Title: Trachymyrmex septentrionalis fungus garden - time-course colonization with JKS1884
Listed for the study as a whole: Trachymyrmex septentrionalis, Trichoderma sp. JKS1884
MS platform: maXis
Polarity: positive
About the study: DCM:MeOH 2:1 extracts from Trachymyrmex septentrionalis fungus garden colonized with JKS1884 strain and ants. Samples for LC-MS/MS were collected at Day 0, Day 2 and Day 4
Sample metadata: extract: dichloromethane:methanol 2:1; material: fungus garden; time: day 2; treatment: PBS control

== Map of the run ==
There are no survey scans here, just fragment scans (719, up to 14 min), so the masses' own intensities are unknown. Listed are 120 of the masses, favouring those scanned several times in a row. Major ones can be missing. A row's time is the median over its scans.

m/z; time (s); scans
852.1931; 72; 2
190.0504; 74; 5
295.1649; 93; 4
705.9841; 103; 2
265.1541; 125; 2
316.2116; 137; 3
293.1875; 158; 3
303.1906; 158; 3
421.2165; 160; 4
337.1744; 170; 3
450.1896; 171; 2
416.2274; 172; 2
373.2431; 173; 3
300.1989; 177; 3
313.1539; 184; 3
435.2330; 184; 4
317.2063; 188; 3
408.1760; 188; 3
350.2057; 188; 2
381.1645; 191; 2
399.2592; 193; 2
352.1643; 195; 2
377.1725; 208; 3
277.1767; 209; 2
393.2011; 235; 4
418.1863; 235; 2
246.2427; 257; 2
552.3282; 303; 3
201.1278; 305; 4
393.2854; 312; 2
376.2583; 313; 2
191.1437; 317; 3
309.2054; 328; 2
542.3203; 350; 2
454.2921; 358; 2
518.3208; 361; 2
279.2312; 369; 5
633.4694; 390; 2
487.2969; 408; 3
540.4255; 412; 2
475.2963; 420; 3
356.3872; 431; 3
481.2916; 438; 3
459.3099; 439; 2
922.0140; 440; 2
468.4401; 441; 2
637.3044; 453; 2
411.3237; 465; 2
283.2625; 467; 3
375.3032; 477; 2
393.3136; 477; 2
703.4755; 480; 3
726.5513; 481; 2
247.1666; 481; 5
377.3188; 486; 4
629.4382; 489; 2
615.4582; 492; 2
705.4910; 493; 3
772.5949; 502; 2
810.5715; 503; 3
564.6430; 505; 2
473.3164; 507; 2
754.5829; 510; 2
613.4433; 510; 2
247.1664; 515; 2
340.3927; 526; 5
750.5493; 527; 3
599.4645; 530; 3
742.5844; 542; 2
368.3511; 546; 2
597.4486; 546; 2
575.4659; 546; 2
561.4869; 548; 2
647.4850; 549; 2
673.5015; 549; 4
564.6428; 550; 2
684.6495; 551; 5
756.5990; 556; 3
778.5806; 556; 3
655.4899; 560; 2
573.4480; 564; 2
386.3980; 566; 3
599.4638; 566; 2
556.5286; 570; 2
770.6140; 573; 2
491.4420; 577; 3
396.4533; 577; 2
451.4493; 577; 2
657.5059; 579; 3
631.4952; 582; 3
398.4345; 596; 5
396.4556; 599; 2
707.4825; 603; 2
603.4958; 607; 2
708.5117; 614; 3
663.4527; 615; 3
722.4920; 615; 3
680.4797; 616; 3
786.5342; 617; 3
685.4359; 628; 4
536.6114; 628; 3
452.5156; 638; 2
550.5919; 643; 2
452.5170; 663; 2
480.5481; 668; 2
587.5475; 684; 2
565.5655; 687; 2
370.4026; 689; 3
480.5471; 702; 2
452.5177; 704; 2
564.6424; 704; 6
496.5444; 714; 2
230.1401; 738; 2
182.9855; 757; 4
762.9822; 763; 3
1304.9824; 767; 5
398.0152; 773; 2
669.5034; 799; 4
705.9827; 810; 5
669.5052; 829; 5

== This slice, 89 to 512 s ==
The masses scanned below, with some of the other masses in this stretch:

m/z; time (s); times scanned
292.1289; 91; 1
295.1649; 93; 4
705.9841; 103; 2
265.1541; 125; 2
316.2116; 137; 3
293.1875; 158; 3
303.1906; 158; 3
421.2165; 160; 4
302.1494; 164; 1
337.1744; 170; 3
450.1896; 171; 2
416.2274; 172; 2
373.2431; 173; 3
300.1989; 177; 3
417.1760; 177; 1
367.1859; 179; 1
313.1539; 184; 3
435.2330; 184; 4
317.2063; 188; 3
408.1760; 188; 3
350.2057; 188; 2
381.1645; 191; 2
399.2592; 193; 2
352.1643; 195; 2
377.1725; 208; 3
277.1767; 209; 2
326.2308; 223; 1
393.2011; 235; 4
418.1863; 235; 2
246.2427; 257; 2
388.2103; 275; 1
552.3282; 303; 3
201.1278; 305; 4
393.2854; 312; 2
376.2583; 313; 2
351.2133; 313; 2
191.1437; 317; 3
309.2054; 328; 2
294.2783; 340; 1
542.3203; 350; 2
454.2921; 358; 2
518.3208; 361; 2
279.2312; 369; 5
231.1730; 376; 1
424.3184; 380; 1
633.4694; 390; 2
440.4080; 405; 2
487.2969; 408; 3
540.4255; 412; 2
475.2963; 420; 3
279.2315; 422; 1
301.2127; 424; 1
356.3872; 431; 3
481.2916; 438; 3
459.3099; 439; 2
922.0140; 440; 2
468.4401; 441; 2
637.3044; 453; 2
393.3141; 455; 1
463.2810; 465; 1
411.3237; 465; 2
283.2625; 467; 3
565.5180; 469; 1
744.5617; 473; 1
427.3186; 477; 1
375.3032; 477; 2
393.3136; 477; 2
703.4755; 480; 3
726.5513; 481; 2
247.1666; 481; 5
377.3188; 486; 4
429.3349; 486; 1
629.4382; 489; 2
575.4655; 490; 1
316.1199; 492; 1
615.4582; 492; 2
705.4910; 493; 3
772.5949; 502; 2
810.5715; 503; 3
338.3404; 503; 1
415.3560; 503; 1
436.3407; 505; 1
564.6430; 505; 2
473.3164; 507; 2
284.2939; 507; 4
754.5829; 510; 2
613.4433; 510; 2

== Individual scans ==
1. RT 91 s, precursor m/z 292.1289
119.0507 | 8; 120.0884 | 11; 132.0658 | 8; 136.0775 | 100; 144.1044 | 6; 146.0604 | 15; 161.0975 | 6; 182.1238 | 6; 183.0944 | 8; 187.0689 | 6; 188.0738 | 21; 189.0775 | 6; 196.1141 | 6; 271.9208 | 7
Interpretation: Best ion formula, uncertain: C14H18N3O4+. Estimated probability 0.59.
Peak formulas, by exact mass: 161.0975 = C11H13O+ | 146.0604 = C9H8NO+ | 136.0775 = C8H10NO+ | 132.0658 = C5H10NO3+ | 119.0507 = C8H7O+

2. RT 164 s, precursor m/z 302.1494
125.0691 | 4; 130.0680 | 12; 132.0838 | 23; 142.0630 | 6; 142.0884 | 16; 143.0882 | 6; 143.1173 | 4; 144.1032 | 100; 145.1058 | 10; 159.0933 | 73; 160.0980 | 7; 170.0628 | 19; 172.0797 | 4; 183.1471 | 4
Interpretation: C16H20N3O3+; most likely C16H19N3O3 as [M+H]+. No structure assigned. This scan alone may not settle the call. Estimated probability 0.72.
Possible structures for C16H19N3O3 [M+H]+ (probability): 16% trp-pro, NC(Cc1c[nH]c2ccccc12)C(=O)N1CCCC1C(=O)O | 4% prolyltryptophan, O=C(O)C(Cc1c[nH]c2ccccc12)NC(=O)C1CCCN1 | 3% NC(Cc1cc2ccccc2[nH]1)C(=O)N1CCCC1C(=O)O | 77% none of these
Peak formulas, by exact mass: 159.0933 = C10H11N2+ | 144.1032 = C7H14NO2+

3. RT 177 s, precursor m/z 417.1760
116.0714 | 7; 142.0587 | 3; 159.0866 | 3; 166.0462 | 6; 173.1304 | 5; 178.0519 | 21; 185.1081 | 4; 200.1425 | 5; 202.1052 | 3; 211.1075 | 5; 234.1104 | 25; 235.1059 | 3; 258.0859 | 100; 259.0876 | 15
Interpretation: Best ion formula, uncertain: C20H25N4O6+. Estimated probability 0.66.
Peak formulas, by exact mass: 258.0859 = C10H14N2O6+• | 234.1104 = C8H16N3O5+ | 211.1075 = C10H15N2O3+ | 178.0519 = C9H8NO3+ | 173.1304 = C8H17N2O2+ | 166.0462 = C3H8N3O5+ | 116.0714 = C5H10NO2+

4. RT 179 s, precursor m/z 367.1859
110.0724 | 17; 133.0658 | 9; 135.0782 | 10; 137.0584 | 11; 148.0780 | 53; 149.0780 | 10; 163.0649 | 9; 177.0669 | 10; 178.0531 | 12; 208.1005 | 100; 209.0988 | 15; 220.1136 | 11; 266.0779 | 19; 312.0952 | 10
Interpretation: Best ion formula, uncertain: C18H27N2O6+. This scan alone may not settle the call. Some main peaks are unassigned, so the spectrum may be mixed.

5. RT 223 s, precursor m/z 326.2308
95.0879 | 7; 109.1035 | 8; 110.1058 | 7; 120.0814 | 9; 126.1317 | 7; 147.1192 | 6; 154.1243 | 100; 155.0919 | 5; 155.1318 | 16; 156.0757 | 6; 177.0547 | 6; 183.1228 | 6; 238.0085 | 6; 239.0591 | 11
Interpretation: Best ion formula, uncertain: C18H32NO4+. Estimated probability 0.61.
Peak formulas, by exact mass: 177.0547 = C10H9O3+ | 154.1243 = C9H16NO+ | 120.0814 = C8H10N+

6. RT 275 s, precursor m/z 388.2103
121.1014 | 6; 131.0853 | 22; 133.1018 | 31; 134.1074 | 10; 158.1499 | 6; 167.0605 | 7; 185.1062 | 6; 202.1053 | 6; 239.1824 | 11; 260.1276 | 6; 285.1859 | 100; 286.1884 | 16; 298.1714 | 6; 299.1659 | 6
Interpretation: Best ion formula, uncertain: C22H30NO5+. Estimated probability 0.86.
Peak formulas, by exact mass: 299.1659 = C19H23O3+ loss of C3H7NO2 | 285.1859 = C19H25O2+ | 133.1018 = C10H13+ | 131.0853 = C10H11+ | 121.1014 = C9H13+

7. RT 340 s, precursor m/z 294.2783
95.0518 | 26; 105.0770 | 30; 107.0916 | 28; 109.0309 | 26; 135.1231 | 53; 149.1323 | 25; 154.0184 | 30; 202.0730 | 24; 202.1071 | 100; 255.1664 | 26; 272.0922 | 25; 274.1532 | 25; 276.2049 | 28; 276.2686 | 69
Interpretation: Best ion formula, uncertain: C19H36NO+.

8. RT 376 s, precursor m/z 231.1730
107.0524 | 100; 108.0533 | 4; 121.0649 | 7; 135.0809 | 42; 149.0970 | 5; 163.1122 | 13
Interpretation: Best ion formula, uncertain: C16H23O+. This scan alone may not settle the call. Some main peaks are unassigned, so the spectrum may be mixed.

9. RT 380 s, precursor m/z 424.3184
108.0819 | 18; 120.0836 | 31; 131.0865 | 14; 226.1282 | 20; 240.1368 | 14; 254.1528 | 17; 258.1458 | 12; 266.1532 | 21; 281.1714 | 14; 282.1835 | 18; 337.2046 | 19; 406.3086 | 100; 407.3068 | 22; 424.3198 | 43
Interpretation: Best ion formula, uncertain: C28H42NO2+. This scan alone may not settle the call.

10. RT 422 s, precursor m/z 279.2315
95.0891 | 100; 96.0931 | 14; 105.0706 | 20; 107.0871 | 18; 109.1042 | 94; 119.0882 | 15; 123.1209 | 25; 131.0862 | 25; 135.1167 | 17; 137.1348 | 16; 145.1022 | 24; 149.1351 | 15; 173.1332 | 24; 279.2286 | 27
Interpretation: Ion formula C18H31O2+; adduct and structure open. This scan alone may not settle the call. Some main peaks are unassigned, so the spectrum may be mixed.

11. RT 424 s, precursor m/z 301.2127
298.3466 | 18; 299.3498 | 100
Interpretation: Ion formula C18H30NaO2+; adduct and structure open. Another ion of the same compound would help confirm this. Some main peaks are unassigned, so the spectrum may be mixed.

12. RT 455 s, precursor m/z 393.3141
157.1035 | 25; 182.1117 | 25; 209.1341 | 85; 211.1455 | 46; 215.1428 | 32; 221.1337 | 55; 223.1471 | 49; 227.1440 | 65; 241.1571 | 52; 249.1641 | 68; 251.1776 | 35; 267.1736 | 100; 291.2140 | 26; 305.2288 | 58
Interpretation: Best ion formula, uncertain: C28H41O+. This scan alone may not settle the call.

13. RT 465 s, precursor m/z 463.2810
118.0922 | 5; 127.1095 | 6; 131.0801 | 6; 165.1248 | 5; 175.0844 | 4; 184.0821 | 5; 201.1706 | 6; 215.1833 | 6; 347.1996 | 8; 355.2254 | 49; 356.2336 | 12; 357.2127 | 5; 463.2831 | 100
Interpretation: C28H40NaO4+; most likely C28H40O4 as [M+Na]+. No structure assigned. This scan alone may not settle the call. Estimated probability 0.70.
Possible structures for C28H40O4 [M+Na]+ (probability): 27% Jiangxienone, CC(C)C(C)C=CC(C)C1CCC2C(=CC(=O)OC3(C)CCC=CC3=O)C(=O)CCC21C | 4% Paraminabeolide D, CC1C(=O)OC(C(O)C(C)C2CCC3C4CCC5=CC(=O)C=CC5(C)C4CCC23C)C1C | 69% none of these
Peak formulas, by exact mass: 463.2831 = C28H40NaO4+ (precursor) | 356.2336 = C21H33NaO3+• | 355.2254 = C21H32NaO3+ | 347.1996 = C22H28NaO2+ | 165.1248 = C9H18NaO+

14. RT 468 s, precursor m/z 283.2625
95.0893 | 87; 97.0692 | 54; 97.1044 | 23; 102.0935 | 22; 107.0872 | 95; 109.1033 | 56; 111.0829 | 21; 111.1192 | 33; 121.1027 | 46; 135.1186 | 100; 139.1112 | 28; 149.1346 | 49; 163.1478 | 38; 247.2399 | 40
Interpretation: Best ion formula, uncertain: C18H35O2+. This scan alone may not settle the call. Some main peaks are unassigned, so the spectrum may be mixed.

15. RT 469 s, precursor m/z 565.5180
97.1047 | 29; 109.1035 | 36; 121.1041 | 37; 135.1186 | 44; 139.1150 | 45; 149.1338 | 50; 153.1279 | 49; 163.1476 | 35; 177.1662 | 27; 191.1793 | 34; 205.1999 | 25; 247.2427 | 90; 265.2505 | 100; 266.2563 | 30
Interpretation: Ion formula C36H69O4+; adduct and structure open. This scan alone may not settle the call.

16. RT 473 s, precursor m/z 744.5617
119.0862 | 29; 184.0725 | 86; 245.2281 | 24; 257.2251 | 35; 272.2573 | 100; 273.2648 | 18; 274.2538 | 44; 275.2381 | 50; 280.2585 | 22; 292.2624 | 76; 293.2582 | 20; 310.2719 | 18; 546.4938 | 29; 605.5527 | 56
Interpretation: By mass alone: 119.0862 C9H11+. No formula scored well. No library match.

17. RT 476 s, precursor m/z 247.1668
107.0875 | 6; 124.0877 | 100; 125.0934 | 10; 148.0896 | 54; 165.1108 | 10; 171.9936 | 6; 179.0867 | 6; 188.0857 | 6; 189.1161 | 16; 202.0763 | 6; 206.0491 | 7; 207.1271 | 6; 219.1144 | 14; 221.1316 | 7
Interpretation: Best ion formula, uncertain: C12H19N6+. This scan alone may not settle the call. Estimated probability 0.65.
Peak formulas, by exact mass: 124.0877 = C6H10N3+

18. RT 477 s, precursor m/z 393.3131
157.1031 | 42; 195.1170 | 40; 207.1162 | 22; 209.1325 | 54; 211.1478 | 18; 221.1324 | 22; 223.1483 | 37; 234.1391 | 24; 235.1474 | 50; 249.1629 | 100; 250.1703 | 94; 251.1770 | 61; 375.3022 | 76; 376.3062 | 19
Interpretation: Formula candidates: C21H46O4P+, score 0.87; C26H42NaO+, score 0.10. The first would be C21H45O4P as [M+H]+. If C21H46O4P+: assigned ions: 375.3022 C21H44O3P+, 251.1770 C12H28O3P+, 249.1629 C12H26O3P+, 235.1474 C11H24O3P+, 223.1483 C10H24O3P+, 221.1324 C10H22O3P+, 207.1162 C9H20O3P+. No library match.

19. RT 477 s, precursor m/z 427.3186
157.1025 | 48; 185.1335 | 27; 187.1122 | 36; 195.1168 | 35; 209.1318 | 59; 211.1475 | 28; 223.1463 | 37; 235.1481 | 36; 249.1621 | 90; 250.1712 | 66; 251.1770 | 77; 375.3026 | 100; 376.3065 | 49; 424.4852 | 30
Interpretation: Ion formula C28H43O3+; adduct and structure open. This scan alone may not settle the call.

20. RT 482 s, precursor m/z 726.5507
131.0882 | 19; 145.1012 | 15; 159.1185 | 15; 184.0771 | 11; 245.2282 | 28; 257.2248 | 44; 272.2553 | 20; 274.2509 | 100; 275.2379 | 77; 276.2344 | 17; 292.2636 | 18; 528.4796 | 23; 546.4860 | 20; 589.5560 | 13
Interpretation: C41H76NO9+; most likely C41H75NO9 as [M+H]+. No structure assigned. Estimated probability 0.93.
Peak formulas, by exact mass: 589.5560 = C39H73O3+ | 528.4796 = C35H62NO2+ | 292.2636 = C19H34NO+ | 276.2344 = C18H30NO+ | 275.2379 = C19H31O+ | 245.2282 = C18H29+ | 184.0771 = C12H10NO+ | 159.1185 = C12H15+ | 145.1012 = C11H13+

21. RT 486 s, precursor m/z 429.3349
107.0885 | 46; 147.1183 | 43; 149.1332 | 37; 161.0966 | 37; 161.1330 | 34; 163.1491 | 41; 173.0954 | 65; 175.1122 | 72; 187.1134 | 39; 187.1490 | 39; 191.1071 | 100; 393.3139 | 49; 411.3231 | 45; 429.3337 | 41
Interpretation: C28H45O3+; most likely C28H44O3 as [M+H]+. No structure assigned. Estimated probability 0.77.
Possible structures for C28H44O3 [M+H]+ (probability): 31% Ergosterol peroxide, CC(C)C(C)C=CC(C)C1CCC2C1(C)CCC1C23C=CC2(CC(O)CCC12C)OO3 | 9% CC(C)CC=CC(C)C1CCC2C1(C)CCC1C23C=CC2(CC(C)(O)CCC12C)OO3 | 4% CC(C)C(C)C=CC(C)C1CCC2(C)C1CCC1C3(C)CCC(O)CC34C=CC12OO4 | 56% none of these
Peak formulas, by exact mass: 429.3337 = C28H45O3+ (precursor) | 191.1071 = C12H15O2+ | 187.1490 = C14H19+ | 187.1134 = C13H15O+ | 175.1122 = C12H15O+ | 163.1491 = C12H19+ | 161.1330 = C12H17+ | 161.0966 = C11H13O+ | 149.1332 = C11H17+ | 147.1183 = C11H15+

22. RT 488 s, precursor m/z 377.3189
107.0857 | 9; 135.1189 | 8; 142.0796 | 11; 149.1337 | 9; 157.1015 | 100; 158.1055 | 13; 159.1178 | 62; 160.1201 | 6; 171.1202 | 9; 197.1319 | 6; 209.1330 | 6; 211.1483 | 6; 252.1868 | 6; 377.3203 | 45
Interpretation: Ion formula C28H41+; adduct and structure open. This scan alone may not settle the call. Estimated probability 0.90.
Peak formulas, by exact mass: 377.3203 = C28H41+ (precursor) | 211.1483 = C16H19+ | 209.1330 = C16H17+ | 159.1178 = C12H15+ | 157.1015 = C12H13+ | 149.1337 = C11H17+ | 107.0857 = C8H11+

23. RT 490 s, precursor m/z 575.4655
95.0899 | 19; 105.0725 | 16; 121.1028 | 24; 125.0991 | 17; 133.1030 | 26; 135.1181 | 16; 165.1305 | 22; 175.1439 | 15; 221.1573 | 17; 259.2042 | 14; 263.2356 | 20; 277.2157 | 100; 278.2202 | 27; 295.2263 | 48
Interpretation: By mass alone: 135.1181 C10H15+, 121.1028 C9H13+. No formula scored well. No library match.

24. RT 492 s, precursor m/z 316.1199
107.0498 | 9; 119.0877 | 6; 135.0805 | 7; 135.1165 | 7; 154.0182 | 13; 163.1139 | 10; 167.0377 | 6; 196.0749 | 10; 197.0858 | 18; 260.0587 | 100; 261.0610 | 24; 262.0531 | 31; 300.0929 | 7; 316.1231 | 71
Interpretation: [M+H]+ of C17H18ClN3O, probably Bumetrizole, Cc1cc(-n2nc3ccc(Cl)cc3n2)c(O)c(C(C)(C)C)c1. Estimated probability 0.87.
Possible structures for C17H18ClN3O [M+H]+ (probability): 87% Bumetrizole, Cc1cc(-n2nc3ccc(Cl)cc3n2)c(O)c(C(C)(C)C)c1 | 13% none of these
Peak formulas, by exact mass: 316.1231 = C17H19ClN3O+ (precursor) | 300.0929 = C16H15ClN3O+ loss of CH4 | 260.0587 = C13H11ClN3O+ (piece *c1cc(C)cc(-n2nc3ccc(Cl)cc3n2)c1O) | 197.0858 = C10H14ClN2+ | 167.0377 = C8H8ClN2+ | 154.0182 = C6H5ClN3+ (piece *n1nc2ccc(Cl)cc2n1) | 135.1165 = C10H15+ | 135.0805 = C9H11O+ | 107.0498 = C7H7O+

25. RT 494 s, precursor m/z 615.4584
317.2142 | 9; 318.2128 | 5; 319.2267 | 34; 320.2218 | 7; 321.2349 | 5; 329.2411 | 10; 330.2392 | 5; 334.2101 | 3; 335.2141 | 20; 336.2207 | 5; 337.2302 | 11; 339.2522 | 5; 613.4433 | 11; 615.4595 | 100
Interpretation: Best ion formula, uncertain: C36H64NaO6+. This scan alone may not settle the call.

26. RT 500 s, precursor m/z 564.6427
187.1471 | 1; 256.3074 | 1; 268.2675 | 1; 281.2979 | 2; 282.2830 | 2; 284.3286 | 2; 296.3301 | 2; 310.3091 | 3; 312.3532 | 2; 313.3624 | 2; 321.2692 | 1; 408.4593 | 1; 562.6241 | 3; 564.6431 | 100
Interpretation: Best ion formula, uncertain: C39H82N+.

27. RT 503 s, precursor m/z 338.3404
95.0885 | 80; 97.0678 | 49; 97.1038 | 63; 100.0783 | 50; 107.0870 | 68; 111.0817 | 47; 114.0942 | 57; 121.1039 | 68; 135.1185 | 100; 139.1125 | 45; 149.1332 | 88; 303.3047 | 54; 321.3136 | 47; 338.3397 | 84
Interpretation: Mass differences fit H2O + NH3 to 303.3047. By mass alone: 135.1185 C10H15+, 111.0817 C7H11O+, 107.0870 C8H11+. No formula scored well. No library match.

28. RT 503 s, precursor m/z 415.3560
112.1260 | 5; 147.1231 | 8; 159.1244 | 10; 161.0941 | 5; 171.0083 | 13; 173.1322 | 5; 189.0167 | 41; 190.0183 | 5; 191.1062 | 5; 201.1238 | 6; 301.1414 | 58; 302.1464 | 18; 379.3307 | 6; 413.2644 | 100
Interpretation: Ion formula C28H47O2+; adduct and structure open. This scan alone may not settle the call. Some main peaks are unassigned, so the spectrum may be mixed.

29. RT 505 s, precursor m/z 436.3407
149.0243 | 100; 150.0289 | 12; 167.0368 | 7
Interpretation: C26H46NO4+; most likely C26H42O4 as [M+NH4]+. No structure assigned. Estimated probability 0.83.
Possible structures for C26H42O4 [M+NH4]+ (probability): 10% Dinonyl phthalate, CCCCCCCCCOC(=O)c1ccccc1C(=O)OCCCCCCCCC | 3% dinonan-2-yl benzene-1,3-dicarboxylate, CCCCCCCC(C)OC(=O)c1cccc(C(=O)OC(C)CCCCCCC)c1 | 3% Di(2,6-dimethyl-4-heptyl) phthalate, CC(C)CC(CC(C)C)OC(=O)c1ccccc1C(=O)OC(CC(C)C)CC(C)C | 84% none of these
Peak formulas, by exact mass: 149.0243 = C8H5O3+

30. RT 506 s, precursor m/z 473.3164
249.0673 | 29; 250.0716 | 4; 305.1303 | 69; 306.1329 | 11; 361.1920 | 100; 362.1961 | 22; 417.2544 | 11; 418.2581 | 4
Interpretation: Formula candidates: C31H41N2O2+, score 0.17. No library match.

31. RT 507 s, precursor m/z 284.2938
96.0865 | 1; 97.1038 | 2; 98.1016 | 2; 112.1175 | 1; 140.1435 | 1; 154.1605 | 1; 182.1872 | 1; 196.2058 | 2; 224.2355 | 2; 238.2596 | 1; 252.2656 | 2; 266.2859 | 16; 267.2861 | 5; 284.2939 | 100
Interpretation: Mass differences fit H2O to 266.2859. By mass alone: 140.1435 C9H18N+. No formula scored well. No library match.

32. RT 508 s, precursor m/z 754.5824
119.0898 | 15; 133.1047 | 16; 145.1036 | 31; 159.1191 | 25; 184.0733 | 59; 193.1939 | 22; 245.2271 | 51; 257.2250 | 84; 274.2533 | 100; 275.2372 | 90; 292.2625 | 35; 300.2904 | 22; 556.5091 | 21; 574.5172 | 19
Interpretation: No formula scored well. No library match.

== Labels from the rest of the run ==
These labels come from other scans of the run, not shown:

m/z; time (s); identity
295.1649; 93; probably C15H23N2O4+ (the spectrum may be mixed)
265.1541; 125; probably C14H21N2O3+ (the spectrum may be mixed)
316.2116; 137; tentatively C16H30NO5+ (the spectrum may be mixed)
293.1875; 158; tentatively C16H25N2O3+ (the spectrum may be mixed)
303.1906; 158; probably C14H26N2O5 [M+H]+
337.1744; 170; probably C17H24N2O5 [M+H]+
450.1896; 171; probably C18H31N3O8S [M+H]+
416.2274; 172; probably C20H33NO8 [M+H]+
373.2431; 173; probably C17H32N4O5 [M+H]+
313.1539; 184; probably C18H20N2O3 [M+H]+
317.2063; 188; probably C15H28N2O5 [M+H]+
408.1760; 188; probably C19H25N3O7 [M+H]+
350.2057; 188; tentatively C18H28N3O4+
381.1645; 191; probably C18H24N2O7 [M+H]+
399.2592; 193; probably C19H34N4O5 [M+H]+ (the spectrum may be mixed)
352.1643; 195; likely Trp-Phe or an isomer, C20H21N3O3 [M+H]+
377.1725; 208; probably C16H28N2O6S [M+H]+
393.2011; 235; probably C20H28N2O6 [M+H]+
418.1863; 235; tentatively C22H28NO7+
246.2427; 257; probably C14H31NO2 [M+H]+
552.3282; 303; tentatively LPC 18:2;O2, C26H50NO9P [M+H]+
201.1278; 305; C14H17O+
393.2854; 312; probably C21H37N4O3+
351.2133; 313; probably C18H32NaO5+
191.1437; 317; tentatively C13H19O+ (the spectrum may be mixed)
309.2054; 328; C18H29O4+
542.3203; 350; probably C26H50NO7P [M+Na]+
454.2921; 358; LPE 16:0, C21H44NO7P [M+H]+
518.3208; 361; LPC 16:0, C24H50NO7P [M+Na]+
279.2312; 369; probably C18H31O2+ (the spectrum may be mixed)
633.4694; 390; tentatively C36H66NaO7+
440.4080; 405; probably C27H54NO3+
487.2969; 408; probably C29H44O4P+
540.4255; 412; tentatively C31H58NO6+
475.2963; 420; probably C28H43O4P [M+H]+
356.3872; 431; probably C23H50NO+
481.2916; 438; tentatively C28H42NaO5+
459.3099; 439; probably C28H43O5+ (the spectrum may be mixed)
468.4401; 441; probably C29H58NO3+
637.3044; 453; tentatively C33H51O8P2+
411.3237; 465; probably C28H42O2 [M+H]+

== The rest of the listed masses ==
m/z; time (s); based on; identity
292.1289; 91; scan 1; tentatively C14H18N3O4+
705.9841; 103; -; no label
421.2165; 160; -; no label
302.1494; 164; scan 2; probably C16H19N3O3 [M+H]+
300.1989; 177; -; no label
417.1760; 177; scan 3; tentatively C20H25N4O6+
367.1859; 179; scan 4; tentatively C18H27N2O6+ (the spectrum may be mixed)
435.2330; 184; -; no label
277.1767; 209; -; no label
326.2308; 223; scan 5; tentatively C18H32NO4+
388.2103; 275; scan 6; tentatively C22H30NO5+
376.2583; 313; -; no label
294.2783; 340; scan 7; tentatively C19H36NO+
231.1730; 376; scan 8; tentatively C16H23O+ (the spectrum may be mixed)
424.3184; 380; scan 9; tentatively C28H42NO2+
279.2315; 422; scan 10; probably C18H31O2+ (the spectrum may be mixed)
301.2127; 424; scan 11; probably C18H30NaO2+ (the spectrum may be mixed)
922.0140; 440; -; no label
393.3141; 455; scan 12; tentatively C28H41O+
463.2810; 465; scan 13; probably C28H40O4 [M+Na]+
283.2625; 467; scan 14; tentatively C18H35O2+ (the spectrum may be mixed)
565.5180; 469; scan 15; probably C36H69O4+
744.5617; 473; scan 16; no label
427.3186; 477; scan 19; probably C28H43O3+
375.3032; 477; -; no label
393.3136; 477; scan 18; no label
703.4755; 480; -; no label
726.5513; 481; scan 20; probably C41H75NO9 [M+H]+
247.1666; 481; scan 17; tentatively C12H19N6+
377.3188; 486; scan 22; probably C28H41+
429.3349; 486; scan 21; probably C28H44O3 [M+H]+
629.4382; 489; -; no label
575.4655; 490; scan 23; no label
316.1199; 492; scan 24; likely Bumetrizole, C17H18ClN3O [M+H]+, usually a lab contaminant
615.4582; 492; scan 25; tentatively C36H64NaO6+
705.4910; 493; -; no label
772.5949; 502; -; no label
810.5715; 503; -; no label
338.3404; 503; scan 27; no label
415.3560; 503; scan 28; probably C28H47O2+ (the spectrum may be mixed)
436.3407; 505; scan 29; probably C26H42O4 [M+NH4]+
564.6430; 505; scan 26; tentatively C39H82N+
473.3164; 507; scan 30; no label
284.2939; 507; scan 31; no label
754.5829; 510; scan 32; no label
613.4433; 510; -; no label